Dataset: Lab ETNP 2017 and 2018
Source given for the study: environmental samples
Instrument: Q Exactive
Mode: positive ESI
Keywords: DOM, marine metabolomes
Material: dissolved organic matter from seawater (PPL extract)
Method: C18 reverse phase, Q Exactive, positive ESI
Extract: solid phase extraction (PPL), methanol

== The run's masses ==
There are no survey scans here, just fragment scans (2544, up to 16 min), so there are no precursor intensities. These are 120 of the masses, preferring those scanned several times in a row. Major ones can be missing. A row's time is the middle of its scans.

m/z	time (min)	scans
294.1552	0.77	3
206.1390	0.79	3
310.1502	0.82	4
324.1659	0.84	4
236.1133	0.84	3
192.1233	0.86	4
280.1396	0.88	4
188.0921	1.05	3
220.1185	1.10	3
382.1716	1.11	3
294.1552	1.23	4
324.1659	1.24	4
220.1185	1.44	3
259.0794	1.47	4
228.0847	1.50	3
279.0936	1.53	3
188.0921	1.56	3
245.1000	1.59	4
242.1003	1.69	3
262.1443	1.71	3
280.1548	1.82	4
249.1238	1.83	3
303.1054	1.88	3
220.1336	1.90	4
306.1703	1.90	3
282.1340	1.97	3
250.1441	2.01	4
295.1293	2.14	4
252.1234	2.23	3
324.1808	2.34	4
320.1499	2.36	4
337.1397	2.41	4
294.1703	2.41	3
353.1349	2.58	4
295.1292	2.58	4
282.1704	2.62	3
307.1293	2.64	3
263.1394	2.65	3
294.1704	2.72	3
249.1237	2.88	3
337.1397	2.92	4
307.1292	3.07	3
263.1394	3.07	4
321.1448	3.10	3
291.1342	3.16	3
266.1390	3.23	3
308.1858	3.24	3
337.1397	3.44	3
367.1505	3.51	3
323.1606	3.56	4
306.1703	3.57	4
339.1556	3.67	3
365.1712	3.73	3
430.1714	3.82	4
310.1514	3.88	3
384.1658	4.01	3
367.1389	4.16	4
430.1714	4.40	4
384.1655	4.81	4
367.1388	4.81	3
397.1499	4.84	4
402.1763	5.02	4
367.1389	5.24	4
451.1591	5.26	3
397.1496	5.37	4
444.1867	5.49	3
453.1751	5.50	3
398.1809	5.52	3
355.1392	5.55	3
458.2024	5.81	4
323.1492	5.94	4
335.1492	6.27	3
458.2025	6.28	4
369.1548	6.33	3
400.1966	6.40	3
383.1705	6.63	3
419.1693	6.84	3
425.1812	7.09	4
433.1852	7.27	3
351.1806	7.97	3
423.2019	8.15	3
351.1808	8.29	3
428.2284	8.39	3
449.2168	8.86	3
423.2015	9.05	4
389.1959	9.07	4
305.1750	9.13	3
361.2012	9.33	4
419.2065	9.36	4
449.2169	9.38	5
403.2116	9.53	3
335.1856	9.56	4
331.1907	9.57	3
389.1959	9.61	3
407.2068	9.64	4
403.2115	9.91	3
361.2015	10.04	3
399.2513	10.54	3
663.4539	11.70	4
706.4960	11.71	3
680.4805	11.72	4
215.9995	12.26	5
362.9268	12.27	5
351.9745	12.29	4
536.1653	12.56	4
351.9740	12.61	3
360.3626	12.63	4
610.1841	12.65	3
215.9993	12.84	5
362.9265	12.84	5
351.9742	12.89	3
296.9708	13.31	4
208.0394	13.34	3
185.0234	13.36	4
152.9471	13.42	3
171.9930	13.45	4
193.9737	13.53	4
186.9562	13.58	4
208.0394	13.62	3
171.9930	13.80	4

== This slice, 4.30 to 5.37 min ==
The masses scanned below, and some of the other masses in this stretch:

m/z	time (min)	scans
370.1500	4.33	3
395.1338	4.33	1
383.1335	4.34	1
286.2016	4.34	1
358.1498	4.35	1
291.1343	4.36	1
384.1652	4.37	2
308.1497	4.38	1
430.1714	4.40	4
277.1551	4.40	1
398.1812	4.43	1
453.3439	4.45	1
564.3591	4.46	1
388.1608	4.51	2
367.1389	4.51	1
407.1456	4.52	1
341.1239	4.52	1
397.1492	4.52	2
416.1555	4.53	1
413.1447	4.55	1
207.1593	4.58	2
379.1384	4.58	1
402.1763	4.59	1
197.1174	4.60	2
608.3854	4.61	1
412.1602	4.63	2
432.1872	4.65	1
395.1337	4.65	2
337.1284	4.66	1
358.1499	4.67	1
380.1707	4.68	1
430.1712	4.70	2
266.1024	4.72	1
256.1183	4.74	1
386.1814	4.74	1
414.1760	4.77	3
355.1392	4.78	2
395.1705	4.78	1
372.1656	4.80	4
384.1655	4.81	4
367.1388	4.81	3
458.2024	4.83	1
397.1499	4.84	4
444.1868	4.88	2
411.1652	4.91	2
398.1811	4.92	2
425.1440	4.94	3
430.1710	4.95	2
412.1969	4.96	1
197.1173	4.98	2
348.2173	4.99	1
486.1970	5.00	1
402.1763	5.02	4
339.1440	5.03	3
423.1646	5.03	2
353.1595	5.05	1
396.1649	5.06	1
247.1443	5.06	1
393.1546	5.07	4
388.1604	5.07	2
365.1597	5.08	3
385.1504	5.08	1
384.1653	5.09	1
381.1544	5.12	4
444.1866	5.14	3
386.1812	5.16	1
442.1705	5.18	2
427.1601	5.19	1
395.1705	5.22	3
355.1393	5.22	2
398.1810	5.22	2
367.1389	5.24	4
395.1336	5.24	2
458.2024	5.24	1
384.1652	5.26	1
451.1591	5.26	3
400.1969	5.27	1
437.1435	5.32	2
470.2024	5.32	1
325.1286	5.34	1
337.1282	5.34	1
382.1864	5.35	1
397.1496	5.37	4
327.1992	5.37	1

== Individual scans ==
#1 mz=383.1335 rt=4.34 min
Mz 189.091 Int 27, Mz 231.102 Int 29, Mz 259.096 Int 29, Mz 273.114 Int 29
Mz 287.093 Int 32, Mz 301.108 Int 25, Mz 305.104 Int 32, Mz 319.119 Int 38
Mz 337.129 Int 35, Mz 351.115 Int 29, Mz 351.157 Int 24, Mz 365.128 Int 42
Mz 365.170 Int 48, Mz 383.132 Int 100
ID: Likely formula C18H22O9 ([M+H]+, ion C18H23O9+).
Annotated peaks: 383.132 = precursor; 337.129 = C17H21O7+ loss of CH2O2; 319.119 = C17H19O6+ loss of CH2O2 + H2O; 305.104 = C16H17O6+ loss of C2H6O3; 301.108 = C17H17O5+; 287.093 = C16H15O5+; 259.096 = C15H15O4+; 231.102 = C14H15O3+; 189.091 = C12H13O2+

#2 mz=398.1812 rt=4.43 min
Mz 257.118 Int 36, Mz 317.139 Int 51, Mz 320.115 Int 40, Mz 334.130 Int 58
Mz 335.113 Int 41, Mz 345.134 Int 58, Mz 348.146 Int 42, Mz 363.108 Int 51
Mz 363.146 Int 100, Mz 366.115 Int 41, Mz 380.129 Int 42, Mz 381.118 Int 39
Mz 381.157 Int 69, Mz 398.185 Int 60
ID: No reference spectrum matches. Formula candidates: C20H32NO3S2+, score 0.11. Neutral losses: H2O + NH3 to 363.146.

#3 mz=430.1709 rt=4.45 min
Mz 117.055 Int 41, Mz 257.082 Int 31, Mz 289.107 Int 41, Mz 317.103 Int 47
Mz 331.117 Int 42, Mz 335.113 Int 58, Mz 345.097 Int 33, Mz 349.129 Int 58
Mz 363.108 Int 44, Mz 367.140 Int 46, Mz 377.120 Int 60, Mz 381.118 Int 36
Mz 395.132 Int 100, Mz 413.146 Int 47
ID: Ion formula C19H28NO10+; adduct and structure open.
Annotated peaks: 413.146 = C19H25O10+ loss of NH3; 381.118 = C18H21O9+; 367.140 = C18H23O8+ loss of CH5NO2; 363.108 = C18H19O8+; 349.129 = C18H21O7+; 345.097 = C18H17O7+; 335.113 = C17H19O7+; 331.117 = C18H19O6+; 317.103 = C17H17O6+; 289.107 = C16H17O5+; 117.055 = C5H9O3+

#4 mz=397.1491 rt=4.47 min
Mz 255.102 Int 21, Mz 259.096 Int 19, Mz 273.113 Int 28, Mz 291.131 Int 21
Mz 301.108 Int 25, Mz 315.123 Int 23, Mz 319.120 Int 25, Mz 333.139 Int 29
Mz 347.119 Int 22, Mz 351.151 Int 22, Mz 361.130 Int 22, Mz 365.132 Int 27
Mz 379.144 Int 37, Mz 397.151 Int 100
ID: Likely formula C19H24O9 ([M+H]+, ion C19H25O9+).
Annotated peaks: 397.151 = precursor; 361.130 = C19H21O7+ loss of 2 H2O; 315.123 = C18H19O5+; 301.108 = C17H17O5+; 273.113 = C16H17O4+; 259.096 = C15H15O4+; 255.102 = C16H15O3+

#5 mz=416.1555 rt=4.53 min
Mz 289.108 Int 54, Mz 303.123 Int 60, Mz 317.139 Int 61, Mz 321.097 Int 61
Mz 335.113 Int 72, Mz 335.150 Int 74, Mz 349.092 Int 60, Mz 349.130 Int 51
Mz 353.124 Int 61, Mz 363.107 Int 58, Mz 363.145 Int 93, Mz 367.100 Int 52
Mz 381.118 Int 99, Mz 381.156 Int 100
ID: Likely formula C18H22O10 ([M+NH4]+, ion C18H26NO10+).
Annotated peaks: 381.118 = C18H21O9+ loss of H2O + NH3; 363.107 = C18H19O8+ loss of 2 H2O + NH3; 353.124 = C17H21O8+ loss of CH5NO2; 349.092 = C17H17O8+; 335.113 = C17H19O7+; 321.097 = C16H17O7+; 303.123 = C17H19O5+; 289.108 = C16H17O5+

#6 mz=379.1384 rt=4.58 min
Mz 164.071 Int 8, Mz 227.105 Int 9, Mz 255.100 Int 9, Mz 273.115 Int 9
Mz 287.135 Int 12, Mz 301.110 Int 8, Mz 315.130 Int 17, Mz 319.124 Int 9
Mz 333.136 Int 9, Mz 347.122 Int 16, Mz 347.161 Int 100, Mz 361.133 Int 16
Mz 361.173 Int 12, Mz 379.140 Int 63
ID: Ion formula C19H23O8+; adduct and structure open. This scan alone may not settle the call.

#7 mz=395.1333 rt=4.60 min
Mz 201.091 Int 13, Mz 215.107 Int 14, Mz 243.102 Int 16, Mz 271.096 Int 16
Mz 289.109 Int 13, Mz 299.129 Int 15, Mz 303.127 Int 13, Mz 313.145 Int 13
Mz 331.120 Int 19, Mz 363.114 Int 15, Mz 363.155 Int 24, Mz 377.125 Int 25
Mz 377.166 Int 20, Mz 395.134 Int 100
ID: Likely formula C19H22O9 ([M+H]+, ion C19H23O9+).
Annotated peaks: 395.134 = precursor; 377.125 = C19H21O8+ loss of H2O; 299.129 = C18H19O4+ loss of CH4O5; 289.109 = C16H17O5+; 271.096 = C16H15O4+; 243.102 = C15H15O3+; 215.107 = C14H15O2+; 201.091 = C13H13O2+

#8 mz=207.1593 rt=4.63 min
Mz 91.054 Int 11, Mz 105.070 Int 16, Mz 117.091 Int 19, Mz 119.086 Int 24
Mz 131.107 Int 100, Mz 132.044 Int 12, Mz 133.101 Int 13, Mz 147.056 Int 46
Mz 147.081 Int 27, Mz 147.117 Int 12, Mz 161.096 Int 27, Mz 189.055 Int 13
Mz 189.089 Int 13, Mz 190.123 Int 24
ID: Likely formula C10H22O4 ([M+H]+, ion C10H23O4+).

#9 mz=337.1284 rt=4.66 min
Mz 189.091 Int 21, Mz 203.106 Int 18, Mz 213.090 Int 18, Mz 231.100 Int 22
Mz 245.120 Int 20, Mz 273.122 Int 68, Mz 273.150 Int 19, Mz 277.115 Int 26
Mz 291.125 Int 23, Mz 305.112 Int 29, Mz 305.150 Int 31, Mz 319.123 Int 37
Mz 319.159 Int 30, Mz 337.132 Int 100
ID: Ion formula C17H21O7+; adduct and structure open. This scan alone may not settle the call.

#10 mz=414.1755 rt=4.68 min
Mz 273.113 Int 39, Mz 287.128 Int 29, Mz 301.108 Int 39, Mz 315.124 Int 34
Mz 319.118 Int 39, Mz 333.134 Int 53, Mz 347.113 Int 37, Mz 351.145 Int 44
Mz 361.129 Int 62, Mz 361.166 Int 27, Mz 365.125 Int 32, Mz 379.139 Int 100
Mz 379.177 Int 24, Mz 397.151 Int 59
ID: Likely formula C19H24O9 ([M+NH4]+, ion C19H28NO9+).
Annotated peaks: 397.151 = C19H25O9+ loss of NH3; 379.139 = C19H23O8+ loss of H2O + NH3; 365.125 = C18H21O8+; 361.129 = C19H21O7+ loss of 2 H2O + NH3; 351.145 = C18H23O7+ loss of CH5NO2; 347.113 = C18H19O7+; 333.134 = C18H21O6+; 319.118 = C17H19O6+; 315.124 = C18H19O5+; 301.108 = C17H17O5+; 287.128 = C17H19O4+; 273.113 = C16H17O4+

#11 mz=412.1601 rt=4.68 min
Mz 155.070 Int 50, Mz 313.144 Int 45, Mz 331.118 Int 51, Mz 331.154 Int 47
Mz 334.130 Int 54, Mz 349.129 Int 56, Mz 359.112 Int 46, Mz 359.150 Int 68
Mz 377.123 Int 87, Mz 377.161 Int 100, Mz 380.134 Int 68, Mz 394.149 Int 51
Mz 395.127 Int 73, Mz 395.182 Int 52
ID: Appears at about the same time as scan 7, and the two masses fit one molecule, C19H22O9, as [M+H]+ there and [M+NH4]+ here. The ion is then C19H26NO9+.
Annotated peaks: 394.149 = C19H24NO8+ loss of H2O; 380.134 = C18H22NO8+ loss of CH4O; 377.123 = C19H21O8+ loss of H2O + NH3; 359.112 = C19H19O7+ loss of 2 H2O + NH3; 349.129 = C18H21O7+ loss of CH5NO2; 334.130 = C17H20NO6+ loss of C2H6O3; 331.118 = C18H19O6+; 155.070 = C8H11O3+

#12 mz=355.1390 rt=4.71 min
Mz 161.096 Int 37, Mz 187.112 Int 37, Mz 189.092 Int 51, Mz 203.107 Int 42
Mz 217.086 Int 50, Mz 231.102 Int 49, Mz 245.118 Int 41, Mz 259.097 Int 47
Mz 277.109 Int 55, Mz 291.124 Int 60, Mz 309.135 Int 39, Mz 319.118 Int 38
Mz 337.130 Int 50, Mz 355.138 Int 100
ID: Likely formula C17H22O8 ([M+H]+, ion C17H23O8+).
Annotated peaks: 355.138 = precursor; 337.130 = C17H21O7+ loss of H2O; 319.118 = C17H19O6+ loss of 2 H2O; 291.124 = C16H19O5+ loss of CH2O2 + H2O; 259.097 = C15H15O4+; 245.118 = C15H17O3+; 231.102 = C14H15O3+; 217.086 = C13H13O3+; 203.107 = C13H15O2+; 189.092 = C12H13O2+; 187.112 = C13H15O+; 161.096 = C11H13O+

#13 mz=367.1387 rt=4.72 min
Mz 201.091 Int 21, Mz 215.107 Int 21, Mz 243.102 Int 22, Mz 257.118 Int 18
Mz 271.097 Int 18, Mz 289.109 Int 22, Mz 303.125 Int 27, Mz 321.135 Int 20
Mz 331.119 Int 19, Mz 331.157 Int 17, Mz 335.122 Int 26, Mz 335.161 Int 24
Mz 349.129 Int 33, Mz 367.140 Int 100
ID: Likely formula C18H22O8 ([M+H]+, ion C18H23O8+).
Annotated peaks: 367.140 = precursor; 349.129 = C18H21O7+ loss of H2O; 331.119 = C18H19O6+ loss of 2 H2O; 271.097 = C16H15O4+; 257.118 = C16H17O3+; 243.102 = C15H15O3+; 215.107 = C14H15O2+; 201.091 = C13H13O2+

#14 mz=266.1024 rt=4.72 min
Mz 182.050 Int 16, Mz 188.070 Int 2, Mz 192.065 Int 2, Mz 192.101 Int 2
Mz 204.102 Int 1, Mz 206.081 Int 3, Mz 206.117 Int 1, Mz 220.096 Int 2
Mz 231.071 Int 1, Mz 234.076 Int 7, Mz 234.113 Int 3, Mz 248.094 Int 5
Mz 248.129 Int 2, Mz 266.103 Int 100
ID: Best ion formula, uncertain: C13H16NO5+.

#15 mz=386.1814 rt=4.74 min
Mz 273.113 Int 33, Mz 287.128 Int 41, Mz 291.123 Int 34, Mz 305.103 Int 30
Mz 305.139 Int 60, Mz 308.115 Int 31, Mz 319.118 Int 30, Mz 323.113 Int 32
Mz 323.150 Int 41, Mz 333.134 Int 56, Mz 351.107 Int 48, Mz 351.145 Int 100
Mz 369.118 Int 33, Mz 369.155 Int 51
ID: Likely formula C18H24O8 ([M+NH4]+, ion C18H28NO8+).
Annotated peaks: 369.155 = C18H25O8+ loss of NH3; 351.145 = C18H23O7+ loss of H2O + NH3; 333.134 = C18H21O6+ loss of 2 H2O + NH3; 323.150 = C17H23O6+ loss of CH5NO2; 323.113 = C16H19O7+; 319.118 = C17H19O6+; 305.139 = C17H21O5+; 305.103 = C16H17O6+; 291.123 = C16H19O5+; 287.128 = C17H19O4+; 273.113 = C16H17O4+

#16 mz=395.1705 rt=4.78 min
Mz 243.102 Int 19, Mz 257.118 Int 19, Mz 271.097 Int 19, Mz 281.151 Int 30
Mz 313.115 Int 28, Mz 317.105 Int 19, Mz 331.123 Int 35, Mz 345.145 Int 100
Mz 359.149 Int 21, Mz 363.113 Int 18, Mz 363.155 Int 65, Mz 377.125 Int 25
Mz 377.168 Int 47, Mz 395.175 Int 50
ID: Best ion formula, uncertain: C20H27O8+. This scan alone may not settle the call.

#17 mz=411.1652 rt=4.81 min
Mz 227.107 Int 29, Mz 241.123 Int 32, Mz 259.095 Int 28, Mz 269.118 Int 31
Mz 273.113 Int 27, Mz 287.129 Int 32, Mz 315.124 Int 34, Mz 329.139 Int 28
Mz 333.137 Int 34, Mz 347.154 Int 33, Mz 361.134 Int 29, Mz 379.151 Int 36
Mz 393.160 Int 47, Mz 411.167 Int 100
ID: Best ion formula, uncertain: C20H27O9+.
Annotated peaks: 411.167 = precursor; 329.139 = C19H21O5+; 315.124 = C18H19O5+; 287.129 = C17H19O4+; 273.113 = C16H17O4+; 269.118 = C17H17O3+; 241.123 = C16H17O2+; 227.107 = C15H15O2+

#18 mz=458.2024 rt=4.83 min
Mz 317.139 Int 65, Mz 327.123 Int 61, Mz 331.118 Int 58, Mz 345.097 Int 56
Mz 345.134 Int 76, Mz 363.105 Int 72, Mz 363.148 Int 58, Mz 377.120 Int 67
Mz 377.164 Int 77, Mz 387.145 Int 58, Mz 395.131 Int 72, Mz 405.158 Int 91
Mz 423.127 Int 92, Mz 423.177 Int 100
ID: Likely formula C21H28O10 ([M+NH4]+, ion C21H32NO10+).

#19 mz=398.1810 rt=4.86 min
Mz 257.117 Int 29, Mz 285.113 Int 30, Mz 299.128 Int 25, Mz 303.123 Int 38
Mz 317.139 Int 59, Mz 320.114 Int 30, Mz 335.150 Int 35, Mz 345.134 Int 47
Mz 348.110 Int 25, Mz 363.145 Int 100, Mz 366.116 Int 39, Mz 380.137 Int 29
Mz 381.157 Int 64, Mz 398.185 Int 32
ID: Ion formula C19H28NO8+; adduct and structure open.
Annotated peaks: 398.185 = precursor; 363.145 = C19H23O7+ loss of H2O + NH3; 345.134 = C19H21O6+ loss of 2 H2O + NH3; 335.150 = C18H23O6+ loss of CH5NO2; 320.114 = C16H18NO6+; 317.139 = C18H21O5+; 303.123 = C17H19O5+; 299.128 = C18H19O4+; 285.113 = C17H17O4+; 257.117 = C16H17O3+

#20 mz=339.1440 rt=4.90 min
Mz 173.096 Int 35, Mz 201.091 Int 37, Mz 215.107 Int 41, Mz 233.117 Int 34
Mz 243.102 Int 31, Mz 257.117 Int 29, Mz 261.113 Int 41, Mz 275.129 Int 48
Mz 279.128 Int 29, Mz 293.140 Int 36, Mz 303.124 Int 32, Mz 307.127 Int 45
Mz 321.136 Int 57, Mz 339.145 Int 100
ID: Likely formula C17H22O7 ([M+H]+, ion C17H23O7+).
Annotated peaks: 339.145 = precursor; 303.124 = C17H19O5+ loss of 2 H2O; 293.140 = C16H21O5+ loss of CH2O2; 275.129 = C16H19O4+ loss of CH2O2 + H2O; 261.113 = C15H17O4+ loss of C2H6O3; 257.117 = C16H17O3+; 243.102 = C15H15O3+; 215.107 = C14H15O2+; 201.091 = C13H13O2+; 173.096 = C12H13O+

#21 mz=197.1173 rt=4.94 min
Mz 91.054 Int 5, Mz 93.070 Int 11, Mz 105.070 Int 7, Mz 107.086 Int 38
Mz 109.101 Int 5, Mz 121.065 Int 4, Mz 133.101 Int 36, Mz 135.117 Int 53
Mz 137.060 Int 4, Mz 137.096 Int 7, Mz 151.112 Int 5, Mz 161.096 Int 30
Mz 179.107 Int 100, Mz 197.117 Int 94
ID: Level 2: Loliolide | C11H16O3 | [M+H]+ | CC12CC(O)CC(C)(C)C1=CC(=O)O2. Compound class: Organoheterocyclic compounds / Benzofurans.
Annotated peaks: 197.117 = precursor; 179.107 = C11H15O2+ loss of H2O; 161.096 = C11H13O+ loss of 2 H2O; 151.112 = C10H15O+ loss of CH2O2; 137.096 = C9H13O+ loss of C2H4O2; 137.060 = C8H9O2+ loss of C3H8O; 135.117 = C10H15+ loss of CH2O3; 133.101 = C10H13+ loss of CH2O2 + H2O; 121.065 = C8H9O+ loss of C3H8O2; 109.101 = C8H13+ loss of C3H4O3; 107.086 = C8H11+ loss of C3H6O3; 105.070 = C8H9+ loss of C3H8O3; 93.070 = C7H9+; 91.054 = C7H7+

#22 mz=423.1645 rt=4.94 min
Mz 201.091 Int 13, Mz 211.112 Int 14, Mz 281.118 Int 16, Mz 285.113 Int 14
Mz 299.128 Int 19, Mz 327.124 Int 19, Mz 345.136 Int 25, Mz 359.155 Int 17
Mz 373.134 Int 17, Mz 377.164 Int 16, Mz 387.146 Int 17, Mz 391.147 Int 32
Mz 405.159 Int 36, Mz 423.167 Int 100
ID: Best ion formula, uncertain: C21H27O9+.
Annotated peaks: 423.167 = precursor; 327.124 = C19H19O5+; 299.128 = C18H19O4+; 285.113 = C17H17O4+; 281.118 = C18H17O3+; 211.112 = C15H15O+; 201.091 = C13H13O2+

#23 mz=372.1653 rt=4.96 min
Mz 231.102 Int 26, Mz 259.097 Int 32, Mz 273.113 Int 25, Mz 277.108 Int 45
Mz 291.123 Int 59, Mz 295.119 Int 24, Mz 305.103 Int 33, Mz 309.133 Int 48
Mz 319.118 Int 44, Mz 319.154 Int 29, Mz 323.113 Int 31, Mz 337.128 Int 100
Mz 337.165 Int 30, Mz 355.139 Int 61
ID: Likely formula C17H22O8 ([M+NH4]+, ion C17H26NO8+).
Annotated peaks: 355.139 = C17H23O8+ loss of NH3; 337.128 = C17H21O7+ loss of H2O + NH3; 323.113 = C16H19O7+; 319.118 = C17H19O6+ loss of 2 H2O + NH3; 309.133 = C16H21O6+ loss of CH5NO2; 305.103 = C16H17O6+; 295.119 = C15H19O6+ loss of C2H7NO2; 291.123 = C16H19O5+; 277.108 = C15H17O5+; 273.113 = C16H17O4+; 259.097 = C15H15O4+; 231.102 = C14H15O3+

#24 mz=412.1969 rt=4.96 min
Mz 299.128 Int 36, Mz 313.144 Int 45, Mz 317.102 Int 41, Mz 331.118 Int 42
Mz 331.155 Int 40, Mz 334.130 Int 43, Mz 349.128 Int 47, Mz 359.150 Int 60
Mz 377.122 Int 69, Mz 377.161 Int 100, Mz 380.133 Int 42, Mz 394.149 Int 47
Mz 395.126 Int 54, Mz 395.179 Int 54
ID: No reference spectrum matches. No confident formula. Neutral losses: H2O + NH3 to 377.161.

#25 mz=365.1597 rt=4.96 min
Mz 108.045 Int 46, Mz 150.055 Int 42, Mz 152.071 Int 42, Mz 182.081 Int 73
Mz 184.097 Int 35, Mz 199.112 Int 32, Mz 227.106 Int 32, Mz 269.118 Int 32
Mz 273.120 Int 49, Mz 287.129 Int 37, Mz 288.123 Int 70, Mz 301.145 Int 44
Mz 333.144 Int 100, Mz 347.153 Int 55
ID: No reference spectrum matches. No confident formula. Neutral losses: CH2O2 + H2O to 301.145. By mass alone: 152.071 C8H10NO2+, 108.045 C6H6NO+.

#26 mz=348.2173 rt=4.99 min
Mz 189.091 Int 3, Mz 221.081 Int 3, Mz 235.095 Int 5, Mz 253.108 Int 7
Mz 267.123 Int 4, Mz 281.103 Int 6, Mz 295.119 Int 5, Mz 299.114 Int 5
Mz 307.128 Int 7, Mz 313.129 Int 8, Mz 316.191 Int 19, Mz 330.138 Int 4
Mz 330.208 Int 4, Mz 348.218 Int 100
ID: Best ion formula, uncertain: C20H30NO4+.

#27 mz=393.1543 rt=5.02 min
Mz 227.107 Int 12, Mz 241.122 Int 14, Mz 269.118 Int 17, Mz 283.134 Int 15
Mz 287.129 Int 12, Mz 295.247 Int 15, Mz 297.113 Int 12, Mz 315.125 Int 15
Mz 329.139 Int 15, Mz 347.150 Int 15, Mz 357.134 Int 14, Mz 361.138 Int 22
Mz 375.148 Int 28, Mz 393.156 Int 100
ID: Best ion formula, uncertain: C20H25O8+.
Annotated peaks: 393.156 = precursor; 357.134 = C20H21O6+ loss of 2 H2O; 347.150 = C19H23O6+ loss of CH2O2; 329.139 = C19H21O5+ loss of CH2O2 + H2O; 297.113 = C18H17O4+; 287.129 = C17H19O4+; 283.134 = C18H19O3+; 269.118 = C17H17O3+; 241.122 = C16H17O2+; 227.107 = C15H15O2+

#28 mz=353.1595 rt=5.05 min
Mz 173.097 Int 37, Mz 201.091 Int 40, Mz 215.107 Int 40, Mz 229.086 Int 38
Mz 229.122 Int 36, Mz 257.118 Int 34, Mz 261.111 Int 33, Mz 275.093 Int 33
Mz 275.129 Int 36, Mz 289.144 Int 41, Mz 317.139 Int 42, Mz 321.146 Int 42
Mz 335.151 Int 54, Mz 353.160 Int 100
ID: Ion formula C18H25O7+; adduct and structure open.
Annotated peaks: 353.160 = precursor; 317.139 = C18H21O5+ loss of 2 H2O; 289.144 = C17H21O4+ loss of CH2O2 + H2O; 275.129 = C16H19O4+ loss of C2H6O3; 257.118 = C16H17O3+; 229.122 = C15H17O2+; 215.107 = C14H15O2+; 201.091 = C13H13O2+; 173.097 = C12H13O+

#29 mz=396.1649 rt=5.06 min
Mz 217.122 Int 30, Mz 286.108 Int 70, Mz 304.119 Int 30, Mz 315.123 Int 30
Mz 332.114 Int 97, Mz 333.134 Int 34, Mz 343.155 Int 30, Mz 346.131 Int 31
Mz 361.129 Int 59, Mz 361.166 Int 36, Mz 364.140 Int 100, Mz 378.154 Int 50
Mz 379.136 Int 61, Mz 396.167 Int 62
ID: Best ion formula, uncertain: C19H26NO8+.
Annotated peaks: 396.167 = precursor; 364.140 = C18H22NO7+ loss of CH4O; 361.129 = C19H21O7+ loss of H2O + NH3; 333.134 = C18H21O6+ loss of CH5NO2; 332.114 = C17H18NO6+; 315.123 = C18H19O5+; 304.119 = C16H18NO5+ loss of C3H8O3; 286.108 = C16H16NO4+; 217.122 = C14H17O2+

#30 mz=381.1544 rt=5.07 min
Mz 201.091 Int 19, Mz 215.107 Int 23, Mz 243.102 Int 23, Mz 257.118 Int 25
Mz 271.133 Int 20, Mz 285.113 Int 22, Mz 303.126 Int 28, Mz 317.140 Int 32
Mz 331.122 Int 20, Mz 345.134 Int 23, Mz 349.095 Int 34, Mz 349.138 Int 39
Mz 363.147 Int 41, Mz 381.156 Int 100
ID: Best ion formula, uncertain: C19H25O8+.
Annotated peaks: 381.156 = precursor; 345.134 = C19H21O6+ loss of 2 H2O; 317.140 = C18H21O5+ loss of CH2O2 + H2O; 285.113 = C17H17O4+; 271.133 = C17H19O3+; 257.118 = C16H17O3+; 243.102 = C15H15O3+; 215.107 = C14H15O2+; 201.091 = C13H13O2+
Structure candidates for C19H24O8 [M+H]+, most likely first: 13% Cedronolactone E, CC1C(O)C2=C3C(C)(CC4OC(=O)C(O)C1C34CO)C1OC(=O)CC1(C)O2; 87% something else

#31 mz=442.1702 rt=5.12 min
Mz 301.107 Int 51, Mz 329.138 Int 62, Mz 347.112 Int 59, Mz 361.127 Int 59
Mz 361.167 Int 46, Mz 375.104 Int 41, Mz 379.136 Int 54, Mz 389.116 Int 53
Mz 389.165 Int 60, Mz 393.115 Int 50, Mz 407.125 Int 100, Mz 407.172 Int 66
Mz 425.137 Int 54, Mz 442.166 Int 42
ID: Ion formula C20H28NO10+; adduct and structure open.
Annotated peaks: 442.166 = precursor; 347.112 = C18H19O7+; 329.138 = C19H21O5+; 301.107 = C17H17O5+

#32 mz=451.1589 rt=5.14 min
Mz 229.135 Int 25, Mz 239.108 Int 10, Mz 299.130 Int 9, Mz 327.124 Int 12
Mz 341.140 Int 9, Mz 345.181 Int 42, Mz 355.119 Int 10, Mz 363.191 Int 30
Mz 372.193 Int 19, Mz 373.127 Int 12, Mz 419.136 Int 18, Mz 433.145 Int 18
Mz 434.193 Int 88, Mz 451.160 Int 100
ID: Ion formula C22H27O10+; adduct and structure open. This scan alone may not settle the call. Much of the strong signal is not assigned to this ion.

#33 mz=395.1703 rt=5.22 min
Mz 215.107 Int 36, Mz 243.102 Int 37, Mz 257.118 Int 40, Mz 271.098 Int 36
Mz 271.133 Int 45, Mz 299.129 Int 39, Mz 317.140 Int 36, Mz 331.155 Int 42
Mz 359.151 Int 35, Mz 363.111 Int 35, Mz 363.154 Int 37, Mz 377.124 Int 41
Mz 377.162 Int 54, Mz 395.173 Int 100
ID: Likely formula C20H26O8 ([M+H]+, ion C20H27O8+).
Annotated peaks: 395.173 = precursor; 331.155 = C19H23O5+ loss of CH2O2 + H2O; 317.140 = C18H21O5+ loss of C2H6O3; 299.129 = C18H19O4+; 271.133 = C17H19O3+; 257.118 = C16H17O3+; 243.102 = C15H15O3+; 215.107 = C14H15O2+
Structure candidates for C20H26O8 [M+H]+, most likely first: 15% COC(=O)C(C)C1OC(=O)C=C2C1C(O)C1OC(=O)C3(C)CCC(O)C2(C)C13; 13% C=C1CC2OC(=O)C(C)C2C(CC(=O)O)(C(=O)OC)C1CCC(C)=CC(=O)O; 72% something else

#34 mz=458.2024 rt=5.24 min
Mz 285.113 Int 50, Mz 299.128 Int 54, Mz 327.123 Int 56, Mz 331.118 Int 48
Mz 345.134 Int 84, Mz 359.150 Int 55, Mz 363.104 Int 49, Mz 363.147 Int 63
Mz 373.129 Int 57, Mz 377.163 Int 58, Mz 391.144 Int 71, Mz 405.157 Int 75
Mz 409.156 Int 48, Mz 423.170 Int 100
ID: Ion formula C21H32NO10+; adduct and structure open. Another ion of the same compound would help confirm this.

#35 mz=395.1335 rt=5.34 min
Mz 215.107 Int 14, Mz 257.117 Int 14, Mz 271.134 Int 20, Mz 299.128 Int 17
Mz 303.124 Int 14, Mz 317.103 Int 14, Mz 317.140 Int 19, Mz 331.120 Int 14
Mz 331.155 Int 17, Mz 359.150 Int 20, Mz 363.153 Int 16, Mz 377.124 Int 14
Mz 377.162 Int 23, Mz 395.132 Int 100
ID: Likely formula C19H22O9 ([M+H]+, ion C19H23O9+).
Annotated peaks: 395.132 = precursor; 377.124 = C19H21O8+ loss of H2O; 331.120 = C18H19O6+ loss of CH2O2 + H2O; 317.140 = C18H21O5+ loss of CH2O4; 317.103 = C17H17O6+ loss of C2H6O3; 303.124 = C17H19O5+ loss of C2H4O4; 299.128 = C18H19O4+ loss of CH4O5; 271.134 = C17H19O3+; 257.117 = C16H17O3+; 215.107 = C14H15O2+

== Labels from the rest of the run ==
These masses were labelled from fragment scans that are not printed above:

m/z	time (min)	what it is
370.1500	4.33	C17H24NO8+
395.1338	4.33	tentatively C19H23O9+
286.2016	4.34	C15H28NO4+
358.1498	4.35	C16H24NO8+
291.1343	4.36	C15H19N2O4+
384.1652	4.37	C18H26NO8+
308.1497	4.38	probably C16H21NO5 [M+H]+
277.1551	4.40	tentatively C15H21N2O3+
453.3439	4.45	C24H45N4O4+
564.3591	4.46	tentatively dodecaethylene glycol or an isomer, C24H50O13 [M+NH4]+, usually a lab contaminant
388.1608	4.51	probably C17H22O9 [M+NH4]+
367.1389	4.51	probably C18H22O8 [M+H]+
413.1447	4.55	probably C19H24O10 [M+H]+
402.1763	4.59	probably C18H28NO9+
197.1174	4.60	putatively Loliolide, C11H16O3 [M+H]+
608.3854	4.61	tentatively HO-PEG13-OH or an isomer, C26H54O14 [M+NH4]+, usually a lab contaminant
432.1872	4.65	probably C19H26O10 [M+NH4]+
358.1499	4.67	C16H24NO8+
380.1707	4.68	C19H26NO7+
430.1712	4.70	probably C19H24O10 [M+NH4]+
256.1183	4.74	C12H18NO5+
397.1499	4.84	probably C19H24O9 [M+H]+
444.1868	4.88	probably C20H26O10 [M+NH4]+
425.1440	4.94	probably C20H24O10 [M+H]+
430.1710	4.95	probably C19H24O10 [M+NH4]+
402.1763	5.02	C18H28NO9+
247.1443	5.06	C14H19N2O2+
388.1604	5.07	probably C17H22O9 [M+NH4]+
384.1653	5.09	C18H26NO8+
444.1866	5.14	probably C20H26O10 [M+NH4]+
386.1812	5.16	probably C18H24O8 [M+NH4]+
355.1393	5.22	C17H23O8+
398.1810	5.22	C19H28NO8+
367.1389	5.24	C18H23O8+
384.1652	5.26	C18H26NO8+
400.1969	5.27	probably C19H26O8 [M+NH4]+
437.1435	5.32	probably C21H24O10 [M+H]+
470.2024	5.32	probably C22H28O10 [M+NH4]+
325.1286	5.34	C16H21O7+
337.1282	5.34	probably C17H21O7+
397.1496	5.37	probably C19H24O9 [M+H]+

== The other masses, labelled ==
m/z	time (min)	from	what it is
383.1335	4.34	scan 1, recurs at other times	probably C18H22O9 [M+H]+ (perhaps background, or a peak's tail)
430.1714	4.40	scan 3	C19H28NO10+
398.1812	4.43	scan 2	unlabelled
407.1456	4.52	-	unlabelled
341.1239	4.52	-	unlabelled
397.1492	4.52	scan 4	probably C19H24O9 [M+H]+
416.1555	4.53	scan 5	probably C18H22O10 [M+NH4]+
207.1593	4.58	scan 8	probably C10H22O4 [M+H]+
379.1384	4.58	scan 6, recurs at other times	probably C19H23O8+ (perhaps background, or a peak's tail)
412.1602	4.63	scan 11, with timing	probably [M+NH4]+ of the molecule that gives 395.1337 (C19H22O9)
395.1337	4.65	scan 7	probably C19H22O9 [M+H]+
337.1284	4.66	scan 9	probably C17H21O7+
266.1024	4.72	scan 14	tentatively C13H16NO5+
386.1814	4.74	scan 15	probably C18H24O8 [M+NH4]+
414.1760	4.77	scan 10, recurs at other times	probably C19H24O9 [M+NH4]+ (perhaps background, or a peak's tail)
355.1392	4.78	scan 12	probably C17H22O8 [M+H]+
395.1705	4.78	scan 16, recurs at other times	tentatively C20H27O8+ (perhaps background, or a peak's tail)
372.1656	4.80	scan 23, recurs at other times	probably C17H22O8 [M+NH4]+ (perhaps background, or a peak's tail)
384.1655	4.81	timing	probably [M+NH4]+ of the molecule that gives 367.1388 (C18H22O8)
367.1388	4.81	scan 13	probably C18H22O8 [M+H]+
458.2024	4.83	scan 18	probably C21H28O10 [M+NH4]+
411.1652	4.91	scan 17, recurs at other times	tentatively C20H27O9+ (perhaps background, or a peak's tail)
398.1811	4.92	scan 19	C19H28NO8+
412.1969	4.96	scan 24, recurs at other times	unlabelled (perhaps background, or a peak's tail)
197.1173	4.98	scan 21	putatively Loliolide, C11H16O3 [M+H]+
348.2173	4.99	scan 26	tentatively C20H30NO4+
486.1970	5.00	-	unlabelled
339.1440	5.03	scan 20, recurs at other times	probably C17H22O7 [M+H]+ (perhaps background, or a peak's tail)
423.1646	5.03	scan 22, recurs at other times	tentatively C21H27O9+ (perhaps background, or a peak's tail)
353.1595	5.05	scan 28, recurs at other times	C18H25O7+ (perhaps background, or a peak's tail)
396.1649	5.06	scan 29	tentatively C19H26NO8+
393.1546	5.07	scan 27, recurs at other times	tentatively C20H25O8+ (perhaps background, or a peak's tail)
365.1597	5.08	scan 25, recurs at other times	unlabelled (perhaps background, or a peak's tail)
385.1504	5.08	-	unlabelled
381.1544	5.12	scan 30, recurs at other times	tentatively C19H25O8+ (perhaps background, or a peak's tail)
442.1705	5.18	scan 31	C20H28NO10+
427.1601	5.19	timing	probably [M+H]+ of the molecule that gives 444.1866 (C20H26O10)
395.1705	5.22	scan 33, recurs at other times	probably C20H26O8 [M+H]+ (perhaps background, or a peak's tail)
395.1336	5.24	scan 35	probably C19H22O9 [M+H]+
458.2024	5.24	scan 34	probably C21H32NO10+
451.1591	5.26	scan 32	probably C22H27O10+ (the spectrum may be mixed)
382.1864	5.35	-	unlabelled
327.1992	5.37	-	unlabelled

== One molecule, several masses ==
- At 4.65 min, 2 masses probably come from one molecule, C19H22O9: 395.1337 [M+H]+ and 412.1602 [M+NH4]+.
- At 4.81 min, 2 masses probably come from one molecule, C18H22O8: 367.1388 [M+H]+ and 384.1655 [M+NH4]+.
- At 5.14 min, 2 masses probably come from one molecule, C20H26O10: 444.1866 [M+NH4]+ and 427.1601 [M+H]+.